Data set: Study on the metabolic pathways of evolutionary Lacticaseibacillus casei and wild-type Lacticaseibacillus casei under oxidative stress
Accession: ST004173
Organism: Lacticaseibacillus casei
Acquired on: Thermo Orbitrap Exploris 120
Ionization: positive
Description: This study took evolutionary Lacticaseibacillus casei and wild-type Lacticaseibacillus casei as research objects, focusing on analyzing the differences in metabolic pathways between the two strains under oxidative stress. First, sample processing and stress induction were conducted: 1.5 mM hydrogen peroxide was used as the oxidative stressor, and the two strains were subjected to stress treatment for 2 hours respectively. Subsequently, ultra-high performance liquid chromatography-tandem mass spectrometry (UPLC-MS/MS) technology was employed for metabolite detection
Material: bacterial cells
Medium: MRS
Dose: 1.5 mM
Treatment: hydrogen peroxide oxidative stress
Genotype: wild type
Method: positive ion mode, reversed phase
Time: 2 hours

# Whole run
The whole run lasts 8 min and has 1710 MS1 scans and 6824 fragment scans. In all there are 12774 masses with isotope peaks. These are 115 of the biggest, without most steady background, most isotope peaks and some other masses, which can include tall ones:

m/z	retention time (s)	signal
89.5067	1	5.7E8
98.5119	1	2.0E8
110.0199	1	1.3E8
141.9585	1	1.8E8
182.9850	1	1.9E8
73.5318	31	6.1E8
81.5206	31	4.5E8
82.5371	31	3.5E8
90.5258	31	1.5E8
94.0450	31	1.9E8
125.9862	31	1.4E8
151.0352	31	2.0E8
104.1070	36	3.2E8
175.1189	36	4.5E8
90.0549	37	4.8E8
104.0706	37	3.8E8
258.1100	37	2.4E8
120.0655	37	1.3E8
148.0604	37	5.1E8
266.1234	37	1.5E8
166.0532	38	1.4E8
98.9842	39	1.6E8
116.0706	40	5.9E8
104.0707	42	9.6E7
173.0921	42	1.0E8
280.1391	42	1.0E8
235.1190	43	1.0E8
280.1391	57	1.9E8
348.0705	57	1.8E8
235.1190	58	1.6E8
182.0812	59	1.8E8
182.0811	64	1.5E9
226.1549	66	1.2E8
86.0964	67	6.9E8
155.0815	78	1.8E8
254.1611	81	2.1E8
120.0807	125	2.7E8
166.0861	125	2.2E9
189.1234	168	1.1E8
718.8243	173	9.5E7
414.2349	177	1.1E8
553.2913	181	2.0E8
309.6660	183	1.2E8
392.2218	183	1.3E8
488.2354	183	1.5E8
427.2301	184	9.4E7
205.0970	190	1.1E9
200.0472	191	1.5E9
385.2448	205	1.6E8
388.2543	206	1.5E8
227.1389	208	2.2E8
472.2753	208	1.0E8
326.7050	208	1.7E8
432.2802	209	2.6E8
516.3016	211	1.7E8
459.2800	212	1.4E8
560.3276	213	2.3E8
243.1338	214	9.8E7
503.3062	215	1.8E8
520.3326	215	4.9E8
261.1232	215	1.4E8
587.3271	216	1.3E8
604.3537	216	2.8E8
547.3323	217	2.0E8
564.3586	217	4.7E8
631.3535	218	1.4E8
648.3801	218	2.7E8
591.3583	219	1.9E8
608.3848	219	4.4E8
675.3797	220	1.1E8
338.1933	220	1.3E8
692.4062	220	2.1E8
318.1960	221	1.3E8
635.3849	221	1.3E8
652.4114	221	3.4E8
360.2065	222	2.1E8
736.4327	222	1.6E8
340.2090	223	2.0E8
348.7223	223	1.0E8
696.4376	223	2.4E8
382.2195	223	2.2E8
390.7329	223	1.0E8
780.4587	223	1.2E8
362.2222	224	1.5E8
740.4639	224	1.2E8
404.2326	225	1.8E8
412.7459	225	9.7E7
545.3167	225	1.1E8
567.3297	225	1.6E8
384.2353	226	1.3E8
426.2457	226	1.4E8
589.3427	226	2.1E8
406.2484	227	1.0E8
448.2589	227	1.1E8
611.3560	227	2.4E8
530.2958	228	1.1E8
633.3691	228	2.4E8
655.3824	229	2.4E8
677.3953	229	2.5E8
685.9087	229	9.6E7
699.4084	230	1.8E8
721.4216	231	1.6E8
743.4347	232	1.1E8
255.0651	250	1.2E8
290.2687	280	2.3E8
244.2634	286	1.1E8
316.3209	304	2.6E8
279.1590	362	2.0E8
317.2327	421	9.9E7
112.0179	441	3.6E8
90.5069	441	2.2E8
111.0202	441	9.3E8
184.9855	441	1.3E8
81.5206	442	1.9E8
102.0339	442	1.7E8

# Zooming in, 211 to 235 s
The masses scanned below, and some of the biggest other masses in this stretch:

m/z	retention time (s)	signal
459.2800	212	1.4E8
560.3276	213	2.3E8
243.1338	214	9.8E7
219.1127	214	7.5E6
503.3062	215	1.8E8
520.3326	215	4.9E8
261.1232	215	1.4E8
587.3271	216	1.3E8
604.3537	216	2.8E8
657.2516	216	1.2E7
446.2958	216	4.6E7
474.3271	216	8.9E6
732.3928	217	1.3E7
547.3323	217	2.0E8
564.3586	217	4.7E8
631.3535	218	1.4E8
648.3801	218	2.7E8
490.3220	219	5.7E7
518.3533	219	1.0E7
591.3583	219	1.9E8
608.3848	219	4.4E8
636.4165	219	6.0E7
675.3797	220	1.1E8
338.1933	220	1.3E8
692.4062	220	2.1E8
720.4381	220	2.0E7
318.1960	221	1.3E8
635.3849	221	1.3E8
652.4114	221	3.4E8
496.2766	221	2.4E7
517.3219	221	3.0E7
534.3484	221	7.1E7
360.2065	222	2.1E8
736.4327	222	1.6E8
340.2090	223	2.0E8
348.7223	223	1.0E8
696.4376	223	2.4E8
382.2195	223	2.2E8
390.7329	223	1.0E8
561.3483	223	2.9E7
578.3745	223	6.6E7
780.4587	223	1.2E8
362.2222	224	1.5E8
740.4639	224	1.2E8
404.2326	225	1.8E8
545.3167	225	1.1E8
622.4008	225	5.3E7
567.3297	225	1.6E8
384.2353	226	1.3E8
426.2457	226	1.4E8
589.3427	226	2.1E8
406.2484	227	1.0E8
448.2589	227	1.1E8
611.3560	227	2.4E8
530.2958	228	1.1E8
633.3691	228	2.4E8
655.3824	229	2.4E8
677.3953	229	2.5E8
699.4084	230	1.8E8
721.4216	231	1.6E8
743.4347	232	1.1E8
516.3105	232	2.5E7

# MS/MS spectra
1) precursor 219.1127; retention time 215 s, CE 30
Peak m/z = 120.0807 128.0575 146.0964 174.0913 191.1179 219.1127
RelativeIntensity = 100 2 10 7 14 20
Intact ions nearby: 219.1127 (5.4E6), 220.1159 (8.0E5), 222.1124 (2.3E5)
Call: Composition C12H15N2O2+; not identified further. Estimated probability 1.00. Likely class: Carboxylic acids and derivatives.
Candidates for C12H14N2O2 [M+H]+, with the chance of each:
- Cyclo(L-Phe-Ala), CC1NC(=O)C(Cc2ccccc2)NC1=O (46%)
- other (54%)
Fragment ions:
- 219.1127 = C12H15N2O2+ precursor
- 191.1179 = C11H15N2O+ loss of CO
- 174.0913 = C11H12NO+ loss of CH3NO
- 146.0964 = C10H12N+ loss of C2H3NO2
- 120.0807 = C8H10N+ loss of C4H5NO2

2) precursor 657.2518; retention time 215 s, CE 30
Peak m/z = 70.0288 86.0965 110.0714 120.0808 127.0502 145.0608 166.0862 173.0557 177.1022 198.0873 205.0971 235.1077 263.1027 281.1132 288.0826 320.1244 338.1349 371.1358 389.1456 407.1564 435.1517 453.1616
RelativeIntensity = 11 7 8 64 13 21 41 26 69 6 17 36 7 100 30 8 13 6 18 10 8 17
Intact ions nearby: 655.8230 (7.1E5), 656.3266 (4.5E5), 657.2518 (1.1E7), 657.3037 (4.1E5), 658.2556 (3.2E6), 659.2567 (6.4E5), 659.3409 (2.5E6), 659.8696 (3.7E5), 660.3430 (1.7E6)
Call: Likely formula C30H36N6O11 ([M+H]+, ion C30H37N6O11+). Estimated probability 0.96. Likely class: Polypeptides.
Candidates for C30H36N6O11 [M+H]+, with the chance of each:
- NCC(=O)NC(Cc1ccccc1)C(=O)NC(CC(=O)O)C(=O)NCC(=O)NC(CC(=O)O)C(=O)NC(Cc1ccccc1)C(=O)O (in silico) (20%)
- NC(Cc1ccccc1)C(=O)NCC(=O)NC(CC(=O)O)C(=O)NCC(=O)NC(CC(=O)O)C(=O)NC(Cc1ccccc1)C(=O)O (in silico) (3%)
- other (77%)
Fragment ions:
- 453.1616 = C19H25N4O9+
- 435.1517 = C19H23N4O8+
- 407.1564 = C18H23N4O7+
- 389.1456 = C18H21N4O6+
- 371.1358 = C18H19N4O5+
- 338.1349 = C15H20N3O6+
- 320.1244 = C15H18N3O5+
- 288.0826 = C10H14N3O7+
- 281.1132 = C13H17N2O5+
- 263.1027 = C13H15N2O4+
- 235.1077 = C12H15N2O3+
- 205.0971 = C11H13N2O2+
- 198.0873 = C8H12N3O3+
- 177.1022 = C10H13N2O+
- 173.0557 = C6H9N2O4+
- 166.0862 = C9H12NO2+
- 145.0608 = C5H9N2O3+
- 127.0502 = C5H7N2O2+
- 120.0808 = C8H10N+
- 110.0714 = C5H8N3+
- 86.0965 = C5H12N+
- 70.0288 = C3H4NO+

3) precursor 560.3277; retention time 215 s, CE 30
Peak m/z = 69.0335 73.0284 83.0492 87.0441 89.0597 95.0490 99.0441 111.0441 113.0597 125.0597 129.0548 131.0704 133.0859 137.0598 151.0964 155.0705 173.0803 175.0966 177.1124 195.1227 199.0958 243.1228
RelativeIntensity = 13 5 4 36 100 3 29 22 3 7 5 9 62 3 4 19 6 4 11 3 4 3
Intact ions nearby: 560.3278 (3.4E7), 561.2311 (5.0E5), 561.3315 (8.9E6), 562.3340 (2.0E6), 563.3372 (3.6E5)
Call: Likely formula C24H46O13 ([M+NH4]+, ion C24H50NO13+). Estimated probability 0.98.
Fragment ions:
- 177.1124 = C8H17O4+
- 173.0803 = C8H13O4+
- 155.0705 = C8H11O3+
- 133.0859 = C6H13O3+
- 131.0704 = C6H11O3+
- 129.0548 = C6H9O3+
- 125.0597 = C7H9O2+
- 111.0441 = C6H7O2+
- 99.0441 = C5H7O2+
- 89.0597 = C4H9O2+
- 87.0441 = C4H7O2+
- 83.0492 = C5H7O+
- 73.0284 = C3H5O2+
- 69.0335 = C4H5O+

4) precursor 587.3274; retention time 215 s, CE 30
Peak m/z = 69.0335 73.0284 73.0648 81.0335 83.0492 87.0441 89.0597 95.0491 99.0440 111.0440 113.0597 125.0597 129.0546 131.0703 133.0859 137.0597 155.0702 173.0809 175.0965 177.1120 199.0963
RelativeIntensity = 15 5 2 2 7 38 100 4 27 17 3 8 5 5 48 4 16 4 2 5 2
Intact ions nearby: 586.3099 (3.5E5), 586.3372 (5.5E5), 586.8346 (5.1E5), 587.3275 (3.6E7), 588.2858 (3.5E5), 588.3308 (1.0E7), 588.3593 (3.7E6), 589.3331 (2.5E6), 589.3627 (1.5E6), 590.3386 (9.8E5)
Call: Likely formula C26H50O14 ([M+H]+, ion C26H51O14+). Estimated probability 0.90.
Candidates for C26H50O14 [M+H]+, with the chance of each:
- OCCOCCOCCOCCOCCOC1COC2C(OCCOCCOCCOCCOCCO)COC12 (in silico) (9%)
- O=C(CCCCC(=O)OCCOCCOCCOCCOCCO)OCCOCCOCCOCCOCCO (in silico) (4%)
- other (87%)
Fragment ions:
- 177.1120 = C8H17O4+
- 173.0809 = C8H13O4+
- 155.0702 = C8H11O3+
- 133.0859 = C6H13O3+
- 131.0703 = C6H11O3+
- 129.0546 = C6H9O3+
- 125.0597 = C7H9O2+
- 111.0440 = C6H7O2+
- 99.0440 = C5H7O2+
- 89.0597 = C4H9O2+
- 87.0441 = C4H7O2+
- 83.0492 = C5H7O+
- 73.0284 = C3H5O2+
- 69.0335 = C4H5O+

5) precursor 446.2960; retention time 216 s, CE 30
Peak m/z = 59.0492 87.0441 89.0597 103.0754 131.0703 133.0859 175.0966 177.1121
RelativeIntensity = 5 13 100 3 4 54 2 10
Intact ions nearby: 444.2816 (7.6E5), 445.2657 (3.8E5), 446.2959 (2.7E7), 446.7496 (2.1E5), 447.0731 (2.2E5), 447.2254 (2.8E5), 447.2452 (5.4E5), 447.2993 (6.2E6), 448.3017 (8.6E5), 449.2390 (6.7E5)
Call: Likely formula C19H40O10 ([M+NH4]+, ion C19H44NO10+). Estimated probability 0.99. Likely class: Organooxygen compounds.
Fragment ions:
- 177.1121 = C8H17O4+
- 133.0859 = C6H13O3+
- 89.0597 = C4H9O2+
- 87.0441 = C4H7O2+
- 59.0492 = C3H7O+

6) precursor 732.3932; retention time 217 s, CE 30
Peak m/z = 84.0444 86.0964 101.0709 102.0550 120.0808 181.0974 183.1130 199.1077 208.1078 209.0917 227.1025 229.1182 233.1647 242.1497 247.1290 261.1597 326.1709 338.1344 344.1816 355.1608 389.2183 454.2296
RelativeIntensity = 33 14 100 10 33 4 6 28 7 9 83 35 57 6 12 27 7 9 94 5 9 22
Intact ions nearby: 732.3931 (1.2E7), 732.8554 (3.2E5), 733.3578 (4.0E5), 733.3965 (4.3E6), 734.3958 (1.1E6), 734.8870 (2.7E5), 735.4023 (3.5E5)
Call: Likely formula C35H53N7O10 ([M+H]+, ion C35H54N7O10+). Estimated probability 0.92. Likely class: Carboxylic acids and derivatives.
Candidates for C35H53N7O10 [M+H]+, with the chance of each:
- CC(C)CC(NC(=O)C(N)Cc1ccccc1)C(=O)NC(CCC(N)=O)C(=O)N1CCCC1C(=O)NC(CCC(=O)O)C(=O)NC(C(=O)O)C(C)C (in silico) (19%)
- other (81%)
Fragment ions:
- 454.2296 = C20H32N5O7+
- 389.2183 = C20H29N4O4+
- 344.1816 = C15H26N3O6+
- 338.1344 = C15H20N3O6+
- 326.1709 = C15H24N3O5+
- 261.1597 = C15H21N2O2+
- 247.1290 = C10H19N2O5+
- 242.1497 = C11H20N3O3+
- 233.1647 = C14H21N2O+
- 229.1182 = C10H17N2O4+
- 227.1025 = C10H15N2O4+
- 209.0917 = C10H13N2O3+
- 208.1078 = C10H14N3O2+
- 199.1077 = C9H15N2O3+
- 183.1130 = C9H15N2O2+
- 120.0808 = C8H10N+
- 102.0550 = C4H8NO2+
- 101.0709 = C4H9N2O+
- 86.0964 = C5H12N+
- 84.0444 = C4H6NO+

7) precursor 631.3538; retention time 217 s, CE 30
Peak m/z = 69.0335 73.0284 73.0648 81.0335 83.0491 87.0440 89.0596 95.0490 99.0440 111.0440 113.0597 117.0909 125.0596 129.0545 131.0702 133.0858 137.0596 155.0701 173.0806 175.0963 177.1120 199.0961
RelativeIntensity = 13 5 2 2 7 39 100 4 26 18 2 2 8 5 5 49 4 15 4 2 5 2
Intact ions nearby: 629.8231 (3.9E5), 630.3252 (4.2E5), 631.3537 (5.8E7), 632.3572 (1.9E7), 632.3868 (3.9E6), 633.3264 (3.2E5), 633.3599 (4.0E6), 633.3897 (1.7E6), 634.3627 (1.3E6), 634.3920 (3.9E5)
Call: Likely formula C28H54O15 ([M+H]+, ion C28H55O15+). Estimated probability 0.86.
Candidates for C28H54O15 [M+H]+, with the chance of each:
- OCCOCCOCCOCCOCCOCCOC1COC2C(OCCOCCOCCOCCOCCO)COC12 (in silico) (17%)
- other (83%)
Fragment ions:
- 177.1120 = C8H17O4+
- 155.0701 = C8H11O3+
- 133.0858 = C6H13O3+
- 131.0702 = C6H11O3+
- 129.0545 = C6H9O3+
- 125.0596 = C7H9O2+
- 111.0440 = C6H7O2+
- 99.0440 = C5H7O2+
- 89.0596 = C4H9O2+
- 87.0440 = C4H7O2+
- 83.0491 = C5H7O+
- 73.0284 = C3H5O2+
- 69.0335 = C4H5O+

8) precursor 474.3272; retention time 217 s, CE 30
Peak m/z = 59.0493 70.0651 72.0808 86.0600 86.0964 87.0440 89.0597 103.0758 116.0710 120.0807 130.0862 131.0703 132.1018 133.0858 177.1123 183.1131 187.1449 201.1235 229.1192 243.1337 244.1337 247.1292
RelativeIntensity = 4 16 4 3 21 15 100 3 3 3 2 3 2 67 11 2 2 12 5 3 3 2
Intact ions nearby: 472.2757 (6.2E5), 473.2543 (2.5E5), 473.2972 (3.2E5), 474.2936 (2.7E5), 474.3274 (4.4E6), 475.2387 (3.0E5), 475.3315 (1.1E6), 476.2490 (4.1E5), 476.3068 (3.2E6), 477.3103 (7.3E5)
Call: Composition C21H48NO10+; not identified further. Estimated probability 0.98. Likely class: Organooxygen compounds.
Fragment ions:
- 177.1123 = C8H17O4+
- 133.0858 = C6H13O3+
- 89.0597 = C4H9O2+
- 87.0440 = C4H7O2+

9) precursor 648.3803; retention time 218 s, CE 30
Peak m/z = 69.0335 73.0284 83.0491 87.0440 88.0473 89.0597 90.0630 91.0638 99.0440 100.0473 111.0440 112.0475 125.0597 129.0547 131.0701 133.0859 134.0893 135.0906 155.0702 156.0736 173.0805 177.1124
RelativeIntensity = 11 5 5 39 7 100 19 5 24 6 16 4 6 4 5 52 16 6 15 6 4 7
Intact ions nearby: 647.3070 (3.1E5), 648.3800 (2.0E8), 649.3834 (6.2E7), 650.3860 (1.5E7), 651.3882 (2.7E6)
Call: Appears at about the same time as scan 7, and the two masses fit one molecule, C28H54O15, as [M+H]+ there and [M+NH4]+ here. That would make the ion C28H58NO15+.
Candidates for C28H54O15 [M+NH4]+, with the chance of each:
- OCCOCCOCCOCCOCCOCCOC1COC2C(OCCOCCOCCOCCOCCO)COC12 (in silico) (14%)
- other (86%)
Fragment ions:
- 177.1124 = C8H17O4+
- 155.0702 = C8H11O3+
- 133.0859 = C6H13O3+
- 131.0701 = C6H11O3+
- 129.0547 = C6H9O3+
- 125.0597 = C7H9O2+
- 111.0440 = C6H7O2+
- 99.0440 = C5H7O2+
- 89.0597 = C4H9O2+
- 87.0440 = C4H7O2+
- 83.0491 = C5H7O+
- 73.0284 = C3H5O2+
- 69.0335 = C4H5O+

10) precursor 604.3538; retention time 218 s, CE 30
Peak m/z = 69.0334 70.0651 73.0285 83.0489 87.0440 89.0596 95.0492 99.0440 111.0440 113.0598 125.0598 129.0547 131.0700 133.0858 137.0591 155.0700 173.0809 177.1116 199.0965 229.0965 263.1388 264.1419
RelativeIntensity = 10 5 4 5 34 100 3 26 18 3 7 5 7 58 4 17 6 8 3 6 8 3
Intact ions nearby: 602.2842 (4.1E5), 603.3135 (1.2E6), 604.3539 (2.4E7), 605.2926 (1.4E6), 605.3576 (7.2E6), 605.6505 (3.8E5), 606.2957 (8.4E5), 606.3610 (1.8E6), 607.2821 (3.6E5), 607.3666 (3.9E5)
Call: Comes out with scan 4, and the two masses fit one molecule, C26H50O14, as [M+H]+ there and [M+NH4]+ here. The ion is then C26H54NO14+.
Fragment ions:
- 177.1116 = C8H17O4+
- 173.0809 = C8H13O4+
- 155.0700 = C8H11O3+
- 137.0591 = C8H9O2+
- 133.0858 = C6H13O3+
- 131.0700 = C6H11O3+
- 129.0547 = C6H9O3+
- 125.0598 = C7H9O2+
- 111.0440 = C6H7O2+
- 99.0440 = C5H7O2+
- 89.0596 = C4H9O2+
- 87.0440 = C4H7O2+
- 83.0489 = C5H7O+
- 69.0334 = C4H5O+

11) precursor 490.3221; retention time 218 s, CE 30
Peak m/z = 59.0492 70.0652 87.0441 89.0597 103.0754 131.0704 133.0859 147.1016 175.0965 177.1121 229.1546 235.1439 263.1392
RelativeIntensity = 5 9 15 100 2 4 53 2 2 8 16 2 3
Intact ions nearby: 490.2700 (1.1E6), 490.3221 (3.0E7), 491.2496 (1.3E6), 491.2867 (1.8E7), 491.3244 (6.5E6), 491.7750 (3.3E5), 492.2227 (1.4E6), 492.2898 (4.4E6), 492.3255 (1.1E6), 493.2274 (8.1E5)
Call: Likely formula C21H44O11 ([M+NH4]+, ion C21H48NO11+). Estimated probability 0.96.
Candidates for C21H44O11 [M+NH4]+, with the chance of each:
- COCCOCCOCCOCCOCCOCCOCCOCCOCCOCCO (8%)
- CC(O)COCCOCCOCCOCCOCCOCCOCCOCCOCCO (4%)
- other (88%)
Fragment ions:
- 177.1121 = C8H17O4+
- 133.0859 = C6H13O3+
- 131.0704 = C6H11O3+
- 89.0597 = C4H9O2+
- 87.0441 = C4H7O2+
- 59.0492 = C3H7O+

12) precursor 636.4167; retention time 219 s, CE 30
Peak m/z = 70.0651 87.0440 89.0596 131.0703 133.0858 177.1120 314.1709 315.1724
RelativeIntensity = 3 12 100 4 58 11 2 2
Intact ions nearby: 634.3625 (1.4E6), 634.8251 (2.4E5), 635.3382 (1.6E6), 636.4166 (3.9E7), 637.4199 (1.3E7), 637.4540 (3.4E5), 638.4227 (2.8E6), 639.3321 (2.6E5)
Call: Likely formula C28H58O14 ([M+NH4]+, ion C28H62NO14+). Estimated probability 0.94. Likely class: Organooxygen compounds.
Candidates for C28H58O14 [M+NH4]+, with the chance of each:
- CCOCCOCCOCCOCCOCCOCCOCCOCCOCCOCCOCCOCCOCCO (19%)
- OCCOCCOCCOCCOCCOCCOCCCCOCCOCCOCCOCCOCCOCCO (in silico) (13%)
- other (68%)
Fragment ions:
- 177.1120 = C8H17O4+
- 133.0858 = C6H13O3+
- 89.0596 = C4H9O2+
- 87.0440 = C4H7O2+

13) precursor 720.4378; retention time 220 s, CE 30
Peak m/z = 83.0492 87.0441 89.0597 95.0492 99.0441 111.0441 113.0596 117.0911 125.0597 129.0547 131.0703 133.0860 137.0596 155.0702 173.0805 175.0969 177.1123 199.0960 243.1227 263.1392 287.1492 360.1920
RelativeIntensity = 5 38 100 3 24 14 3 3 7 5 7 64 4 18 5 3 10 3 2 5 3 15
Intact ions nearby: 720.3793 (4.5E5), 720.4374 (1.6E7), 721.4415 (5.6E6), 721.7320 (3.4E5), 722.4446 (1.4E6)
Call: Composition C32H66NO16+; not identified further. This ion alone may not settle the call. Estimated probability 0.90.
Fragment ions:
- 360.1920 = C21H28O5+•
- 177.1123 = C8H17O4+
- 173.0805 = C8H13O4+
- 155.0702 = C8H11O3+
- 133.0860 = C6H13O3+
- 131.0703 = C6H11O3+
- 129.0547 = C6H9O3+
- 125.0597 = C7H9O2+
- 111.0441 = C6H7O2+
- 99.0441 = C5H7O2+
- 89.0597 = C4H9O2+
- 87.0441 = C4H7O2+
- 83.0492 = C5H7O+

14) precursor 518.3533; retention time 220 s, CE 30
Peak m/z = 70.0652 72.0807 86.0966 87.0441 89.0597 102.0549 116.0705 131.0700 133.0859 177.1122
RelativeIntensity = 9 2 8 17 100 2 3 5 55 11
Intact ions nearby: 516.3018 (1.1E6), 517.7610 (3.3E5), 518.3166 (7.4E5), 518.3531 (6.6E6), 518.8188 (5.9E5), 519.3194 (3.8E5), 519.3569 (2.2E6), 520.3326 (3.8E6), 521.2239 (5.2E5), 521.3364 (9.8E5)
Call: Likely formula C23H48O11 ([M+NH4]+, ion C23H52NO11+). Estimated probability 0.95.
Fragment ions:
- 177.1122 = C8H17O4+
- 133.0859 = C6H13O3+
- 131.0700 = C6H11O3+
- 89.0597 = C4H9O2+
- 87.0441 = C4H7O2+

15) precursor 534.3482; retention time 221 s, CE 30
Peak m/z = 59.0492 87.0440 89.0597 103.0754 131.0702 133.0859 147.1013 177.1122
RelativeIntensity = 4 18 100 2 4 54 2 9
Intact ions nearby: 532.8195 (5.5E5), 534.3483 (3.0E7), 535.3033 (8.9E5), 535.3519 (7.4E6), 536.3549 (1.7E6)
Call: Likely formula C23H48O12 ([M+NH4]+, ion C23H52NO12+). Estimated probability 0.99. Likely class: Organooxygen compounds.
Fragment ions:
- 177.1122 = C8H17O4+
- 133.0859 = C6H13O3+
- 131.0702 = C6H11O3+
- 89.0597 = C4H9O2+
- 87.0440 = C4H7O2+

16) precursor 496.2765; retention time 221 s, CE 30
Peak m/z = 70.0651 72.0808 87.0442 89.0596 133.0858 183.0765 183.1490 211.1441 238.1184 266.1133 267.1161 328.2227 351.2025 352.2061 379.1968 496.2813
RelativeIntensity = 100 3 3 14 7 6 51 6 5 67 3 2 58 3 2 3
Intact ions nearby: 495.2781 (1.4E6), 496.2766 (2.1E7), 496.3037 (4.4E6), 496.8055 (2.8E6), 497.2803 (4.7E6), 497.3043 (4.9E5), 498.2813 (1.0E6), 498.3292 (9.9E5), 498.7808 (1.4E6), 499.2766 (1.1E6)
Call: Likely formula C23H37N5O7 ([M+H]+, ion C23H38N5O7+). Estimated probability 0.93. Likely class: Polypeptides.
Candidates for C23H37N5O7 [M+H]+, with the chance of each:
- CCC(C)C(NC(=O)C1CCCN1C(=O)CNC(=O)C1CCC(=O)N1)C(=O)NC(C(=O)O)C(C)C (in silico) (8%)
- CC(C)CC(NC(=O)C1CCCN1C(=O)CNC(=O)C1CCC(=O)N1)C(=O)NC(C(=O)O)C(C)C (in silico) (6%)
- other (86%)
Fragment ions:
- 496.2813 = C23H38N5O7+ precursor
- 351.2025 = C17H27N4O4+ loss of C6H11NO3
- 266.1133 = C12H16N3O4+
- 238.1184 = C11H16N3O3+
- 211.1441 = C11H19N2O2+
- 183.1490 = C10H19N2O+
- 183.0765 = C8H11N2O3+
- 133.0858 = C6H13O3+
- 89.0596 = C4H9O2+
- 70.0651 = C4H8N+

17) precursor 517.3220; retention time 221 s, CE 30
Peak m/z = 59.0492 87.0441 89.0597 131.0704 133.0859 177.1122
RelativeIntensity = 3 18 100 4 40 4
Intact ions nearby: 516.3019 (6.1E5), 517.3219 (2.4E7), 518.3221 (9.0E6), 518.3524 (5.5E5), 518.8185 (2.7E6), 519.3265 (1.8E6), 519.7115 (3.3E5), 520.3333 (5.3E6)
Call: Comes out with scan 15, and together they fit one molecule, C23H48O12, as [M+NH4]+ there and [M+H]+ here. That would make the ion C23H49O12+.
Candidates for C23H48O12 [M+H]+, with the chance of each:
- COCCOCCOCCOCCOCCOCCOCCOCCOCCOCCOCCO (13%)
- OCCOCCOCCOCCOCCOCCCOCCOCCOCCOCCOCCO (in silico) (5%)
- CC(O)COCCOCCOCCOCCOCCOCCOCCOCCOCCOCCO (4%)
- other (78%)
Fragment ions:
- 177.1122 = C8H17O4+
- 133.0859 = C6H13O3+
- 89.0597 = C4H9O2+
- 87.0441 = C4H7O2+

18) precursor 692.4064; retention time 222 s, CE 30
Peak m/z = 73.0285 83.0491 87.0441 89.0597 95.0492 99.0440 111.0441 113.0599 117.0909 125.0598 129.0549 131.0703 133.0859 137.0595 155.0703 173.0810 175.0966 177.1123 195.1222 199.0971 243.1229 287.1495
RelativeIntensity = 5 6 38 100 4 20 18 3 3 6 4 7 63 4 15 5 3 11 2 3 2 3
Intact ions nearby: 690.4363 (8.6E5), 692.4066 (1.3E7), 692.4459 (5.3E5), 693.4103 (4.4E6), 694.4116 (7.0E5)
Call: Likely formula C30H58O16 ([M+NH4]+, ion C30H62NO16+). Estimated probability 0.98.
Fragment ions:
- 177.1123 = C8H17O4+
- 173.0810 = C8H13O4+
- 155.0703 = C8H11O3+
- 133.0859 = C6H13O3+
- 131.0703 = C6H11O3+
- 129.0549 = C6H9O3+
- 125.0598 = C7H9O2+
- 111.0441 = C6H7O2+
- 99.0440 = C5H7O2+
- 95.0492 = C6H7O+
- 89.0597 = C4H9O2+
- 87.0441 = C4H7O2+
- 83.0491 = C5H7O+
- 73.0285 = C3H5O2+

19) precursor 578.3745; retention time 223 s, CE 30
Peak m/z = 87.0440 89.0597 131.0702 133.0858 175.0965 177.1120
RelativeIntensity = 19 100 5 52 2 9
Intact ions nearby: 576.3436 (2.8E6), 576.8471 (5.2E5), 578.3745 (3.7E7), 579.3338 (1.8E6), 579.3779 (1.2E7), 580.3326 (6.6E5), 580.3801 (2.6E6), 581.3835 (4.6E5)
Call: Likely formula C25H52O13 ([M+NH4]+, ion C25H56NO13+). Estimated probability 0.99. Likely class: Organooxygen compounds.
Fragment ions:
- 177.1120 = C8H17O4+
- 133.0858 = C6H13O3+
- 131.0702 = C6H11O3+
- 89.0597 = C4H9O2+
- 87.0440 = C4H7O2+

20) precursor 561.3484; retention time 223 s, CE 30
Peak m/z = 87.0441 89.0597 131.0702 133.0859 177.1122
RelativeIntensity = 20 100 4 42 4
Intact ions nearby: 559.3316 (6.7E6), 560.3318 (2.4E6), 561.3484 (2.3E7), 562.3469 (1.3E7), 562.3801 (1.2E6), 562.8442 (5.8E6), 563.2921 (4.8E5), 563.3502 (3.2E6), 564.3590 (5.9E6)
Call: Appears at about the same time as scan 19, and the two masses fit one molecule, C25H52O13, as [M+NH4]+ there and [M+H]+ here. So this ion is probably C25H53O13+.
Candidates for C25H52O13 [M+H]+, with the chance of each:
- COCCOCCOCCOCCOCCOCCOCCOCCOCCOCCOCCOCCO (9%)
- CC(COCCOCCOCCOCCOCCOCCO)OCCOCCOCCOCCOCCO (in silico) (5%)
- OCCOCCOCCOCCOCCOCCCOCCOCCOCCOCCOCCOCCO (in silico) (4%)
- other (82%)
Fragment ions:
- 177.1122 = C8H17O4+
- 133.0859 = C6H13O3+
- 89.0597 = C4H9O2+
- 87.0441 = C4H7O2+

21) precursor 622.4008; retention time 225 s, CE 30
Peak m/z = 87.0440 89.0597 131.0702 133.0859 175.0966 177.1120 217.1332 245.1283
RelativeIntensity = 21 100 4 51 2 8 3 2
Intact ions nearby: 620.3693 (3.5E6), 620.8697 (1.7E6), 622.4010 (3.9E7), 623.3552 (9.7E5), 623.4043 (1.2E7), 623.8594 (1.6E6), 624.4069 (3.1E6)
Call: Likely formula C27H56O14 ([M+NH4]+, ion C27H60NO14+). Estimated probability 0.95. Likely class: Organooxygen compounds.
Fragment ions:
- 177.1120 = C8H17O4+
- 133.0859 = C6H13O3+
- 131.0702 = C6H11O3+
- 89.0597 = C4H9O2+
- 87.0440 = C4H7O2+

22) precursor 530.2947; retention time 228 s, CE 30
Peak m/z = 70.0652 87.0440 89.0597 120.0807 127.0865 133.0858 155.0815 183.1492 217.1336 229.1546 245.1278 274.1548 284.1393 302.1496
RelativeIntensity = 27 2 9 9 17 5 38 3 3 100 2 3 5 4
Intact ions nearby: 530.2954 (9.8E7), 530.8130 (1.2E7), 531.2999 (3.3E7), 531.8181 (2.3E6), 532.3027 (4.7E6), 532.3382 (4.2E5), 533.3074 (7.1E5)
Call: Formula C28H37F2N5O3 ([M+H]+), rings plus double bonds: 12. No structure assigned.
Fragment ions:
- 302.1496 = C16H20N3O3+
- 284.1393 = C16H18N3O2+
- 229.1546 = C11H21N2O3+
- 155.0815 = C7H11N2O2+
- 127.0865 = C6H11N2O+
- 120.0807 = C8H10N+
- 70.0652 = C4H8N+

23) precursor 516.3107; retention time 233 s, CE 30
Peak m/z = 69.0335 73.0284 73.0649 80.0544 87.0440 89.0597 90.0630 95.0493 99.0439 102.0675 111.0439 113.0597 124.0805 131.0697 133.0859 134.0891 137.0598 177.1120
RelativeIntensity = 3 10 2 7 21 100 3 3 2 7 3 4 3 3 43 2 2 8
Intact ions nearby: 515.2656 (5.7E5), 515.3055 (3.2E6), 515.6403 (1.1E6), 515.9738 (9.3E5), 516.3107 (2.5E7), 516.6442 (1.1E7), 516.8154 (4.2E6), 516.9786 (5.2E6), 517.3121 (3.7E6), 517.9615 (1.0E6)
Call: Likely multiply charged ion. This ion alone may not settle the call. Estimated probability 0.90.

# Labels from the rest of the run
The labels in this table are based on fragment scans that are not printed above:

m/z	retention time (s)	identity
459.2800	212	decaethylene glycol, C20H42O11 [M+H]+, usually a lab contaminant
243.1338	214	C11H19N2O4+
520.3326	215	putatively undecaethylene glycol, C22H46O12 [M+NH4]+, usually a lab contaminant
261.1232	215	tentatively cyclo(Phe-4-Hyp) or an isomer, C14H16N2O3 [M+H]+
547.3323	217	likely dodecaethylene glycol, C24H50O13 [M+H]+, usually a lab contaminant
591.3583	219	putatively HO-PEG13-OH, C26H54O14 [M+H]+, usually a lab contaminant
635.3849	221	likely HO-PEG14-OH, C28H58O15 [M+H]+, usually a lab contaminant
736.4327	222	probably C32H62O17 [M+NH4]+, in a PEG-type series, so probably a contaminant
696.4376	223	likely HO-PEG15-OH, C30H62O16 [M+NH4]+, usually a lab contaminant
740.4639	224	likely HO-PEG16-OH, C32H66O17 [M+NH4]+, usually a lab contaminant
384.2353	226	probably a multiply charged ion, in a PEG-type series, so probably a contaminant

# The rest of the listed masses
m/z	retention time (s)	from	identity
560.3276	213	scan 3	probably C24H46O13 [M+NH4]+, in a PEG-type series, so probably a contaminant
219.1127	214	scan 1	C12H15N2O2+
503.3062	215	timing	probably [M+H]+ of the molecule that gives 520.3326 (putatively undecaethylene glycol), usually a lab contaminant
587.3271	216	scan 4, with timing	probably [M+H]+ of the molecule that gives 604.3537 (C26H50O14), in a PEG-type series, so probably a contaminant
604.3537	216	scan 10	probably C26H50O14 [M+NH4]+, in a PEG-type series, so probably a contaminant
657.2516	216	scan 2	probably C30H36N6O11 [M+H]+
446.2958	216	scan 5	probably C19H40O10 [M+NH4]+, in a PEG-type series, so probably a contaminant
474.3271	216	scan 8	C21H48NO10+, in a PEG-type series, so probably a contaminant
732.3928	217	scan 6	probably C35H53N7O10 [M+H]+
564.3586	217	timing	probably [M+NH4]+ of the molecule that gives 547.3323 (likely dodecaethylene glycol), usually a lab contaminant
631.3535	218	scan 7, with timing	probably [M+H]+ of the molecule that gives 648.3801 (C28H54O15), in a PEG-type series, so probably a contaminant
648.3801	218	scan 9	probably C28H54O15 [M+NH4]+, in a PEG-type series, so probably a contaminant
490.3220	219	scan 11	probably C21H44O11 [M+NH4]+, in a PEG-type series, so probably a contaminant
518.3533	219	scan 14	probably C23H48O11 [M+NH4]+, in a PEG-type series, so probably a contaminant
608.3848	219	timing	probably [M+NH4]+ of the molecule that gives 591.3583 (putatively HO-PEG13-OH), usually a lab contaminant
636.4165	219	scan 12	probably C28H58O14 [M+NH4]+, in a PEG-type series, so probably a contaminant
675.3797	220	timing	probably [M+H]+ of the molecule that gives 692.4062 (C30H58O16), in a PEG-type series, so probably a contaminant
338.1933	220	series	probably an ethoxylated polymer, one of a series 44.026 Da apart in neutral mass
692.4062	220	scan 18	probably C30H58O16 [M+NH4]+, in a PEG-type series, so probably a contaminant
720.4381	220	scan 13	probably C32H66NO16+, in a PEG-type series, so probably a contaminant
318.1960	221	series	probably an ethoxylated polymer, one of a series 44.026 Da apart in neutral mass
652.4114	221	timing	probably [M+NH4]+ of the molecule that gives 635.3849 (likely HO-PEG14-OH), usually a lab contaminant
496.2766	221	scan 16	probably C23H37N5O7 [M+H]+
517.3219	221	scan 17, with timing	probably [M+H]+ of the molecule that gives 534.3484 (C23H48O12), in a PEG-type series, so probably a contaminant
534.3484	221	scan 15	probably C23H48O12 [M+NH4]+, in a PEG-type series, so probably a contaminant
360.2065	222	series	probably an ethoxylated polymer, one of a series 44.026 Da apart in neutral mass
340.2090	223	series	probably an ethoxylated polymer, one of a series 44.026 Da apart in neutral mass
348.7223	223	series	probably an ethoxylated polymer, one of a series 44.026 Da apart in neutral mass
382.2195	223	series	probably an ethoxylated polymer, one of a series 44.026 Da apart in neutral mass
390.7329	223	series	probably an ethoxylated polymer, one of a series 44.026 Da apart in neutral mass
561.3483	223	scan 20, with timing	probably [M+H]+ of the molecule that gives 578.3745 (C25H52O13), in a PEG-type series, so probably a contaminant
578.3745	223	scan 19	probably C25H52O13 [M+NH4]+, in a PEG-type series, so probably a contaminant
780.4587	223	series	probably an ethoxylated polymer, one of a series 44.026 Da apart in neutral mass
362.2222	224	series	probably an ethoxylated polymer, one of a series 44.026 Da apart in neutral mass
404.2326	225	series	probably an ethoxylated polymer, one of a series 44.026 Da apart in neutral mass
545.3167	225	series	probably an ethoxylated polymer, one of a series 44.026 Da apart in neutral mass
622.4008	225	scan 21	probably C27H56O14 [M+NH4]+, in a PEG-type series, so probably a contaminant
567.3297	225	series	probably an ethoxylated polymer, one of a series 44.026 Da apart in neutral mass
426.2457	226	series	probably an ethoxylated polymer, one of a series 44.026 Da apart in neutral mass
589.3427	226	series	probably an ethoxylated polymer, one of a series 44.026 Da apart in neutral mass
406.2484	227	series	probably an ethoxylated polymer, one of a series 44.026 Da apart in neutral mass
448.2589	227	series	probably an ethoxylated polymer, one of a series 44.026 Da apart in neutral mass
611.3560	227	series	probably an ethoxylated polymer, one of a series 44.026 Da apart in neutral mass
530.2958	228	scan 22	probably C28H37F2N5O3 [M+H]+
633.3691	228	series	probably an ethoxylated polymer, one of a series 44.026 Da apart in neutral mass
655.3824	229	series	probably an ethoxylated polymer, one of a series 44.026 Da apart in neutral mass
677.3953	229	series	probably an ethoxylated polymer, one of a series 44.026 Da apart in neutral mass
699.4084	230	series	probably an ethoxylated polymer, one of a series 44.026 Da apart in neutral mass
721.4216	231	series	probably an ethoxylated polymer, one of a series 44.026 Da apart in neutral mass
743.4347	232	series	probably an ethoxylated polymer, one of a series 44.026 Da apart in neutral mass
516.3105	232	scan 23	probably a multiply charged ion, in a PEG-type series, so probably a contaminant

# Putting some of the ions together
- At 215 s, 2 masses probably come from one molecule, putatively undecaethylene glycol (C22H46O12), usually a lab contaminant: 520.3326 [M+NH4]+ and 503.3062 [M+H]+.
- At 216 s, 2 masses probably come from one molecule, C26H50O14, in a PEG-type series, so probably a contaminant: 604.3537 [M+NH4]+ and 587.3271 [M+H]+.
- At 217 s, 2 masses probably come from one molecule, likely dodecaethylene glycol (C24H50O13), usually a lab contaminant: 547.3323 [M+H]+ and 564.3586 [M+NH4]+.
- At 218 s, 2 masses probably come from one molecule, C28H54O15, in a PEG-type series, so probably a contaminant: 648.3801 [M+NH4]+ and 631.3535 [M+H]+.
- At 219 s, 2 masses probably come from one molecule, putatively HO-PEG13-OH (C26H54O14), usually a lab contaminant: 591.3583 [M+H]+ and 608.3848 [M+NH4]+.
- At 220 s, 2 masses probably come from one molecule, C30H58O16, in a PEG-type series, so probably a contaminant: 692.4062 [M+NH4]+ and 675.3797 [M+H]+.
- At 221 s, 2 masses probably come from one molecule, likely HO-PEG14-OH (C28H58O15), usually a lab contaminant: 635.3849 [M+H]+ and 652.4114 [M+NH4]+.
- At 221 s, 2 masses probably come from one molecule, C23H48O12, in a PEG-type series, so probably a contaminant: 534.3484 [M+NH4]+ and 517.3219 [M+H]+.
- At 223 s, 2 masses probably come from one molecule, C25H52O13, in a PEG-type series, so probably a contaminant: 578.3745 [M+NH4]+ and 561.3483 [M+H]+.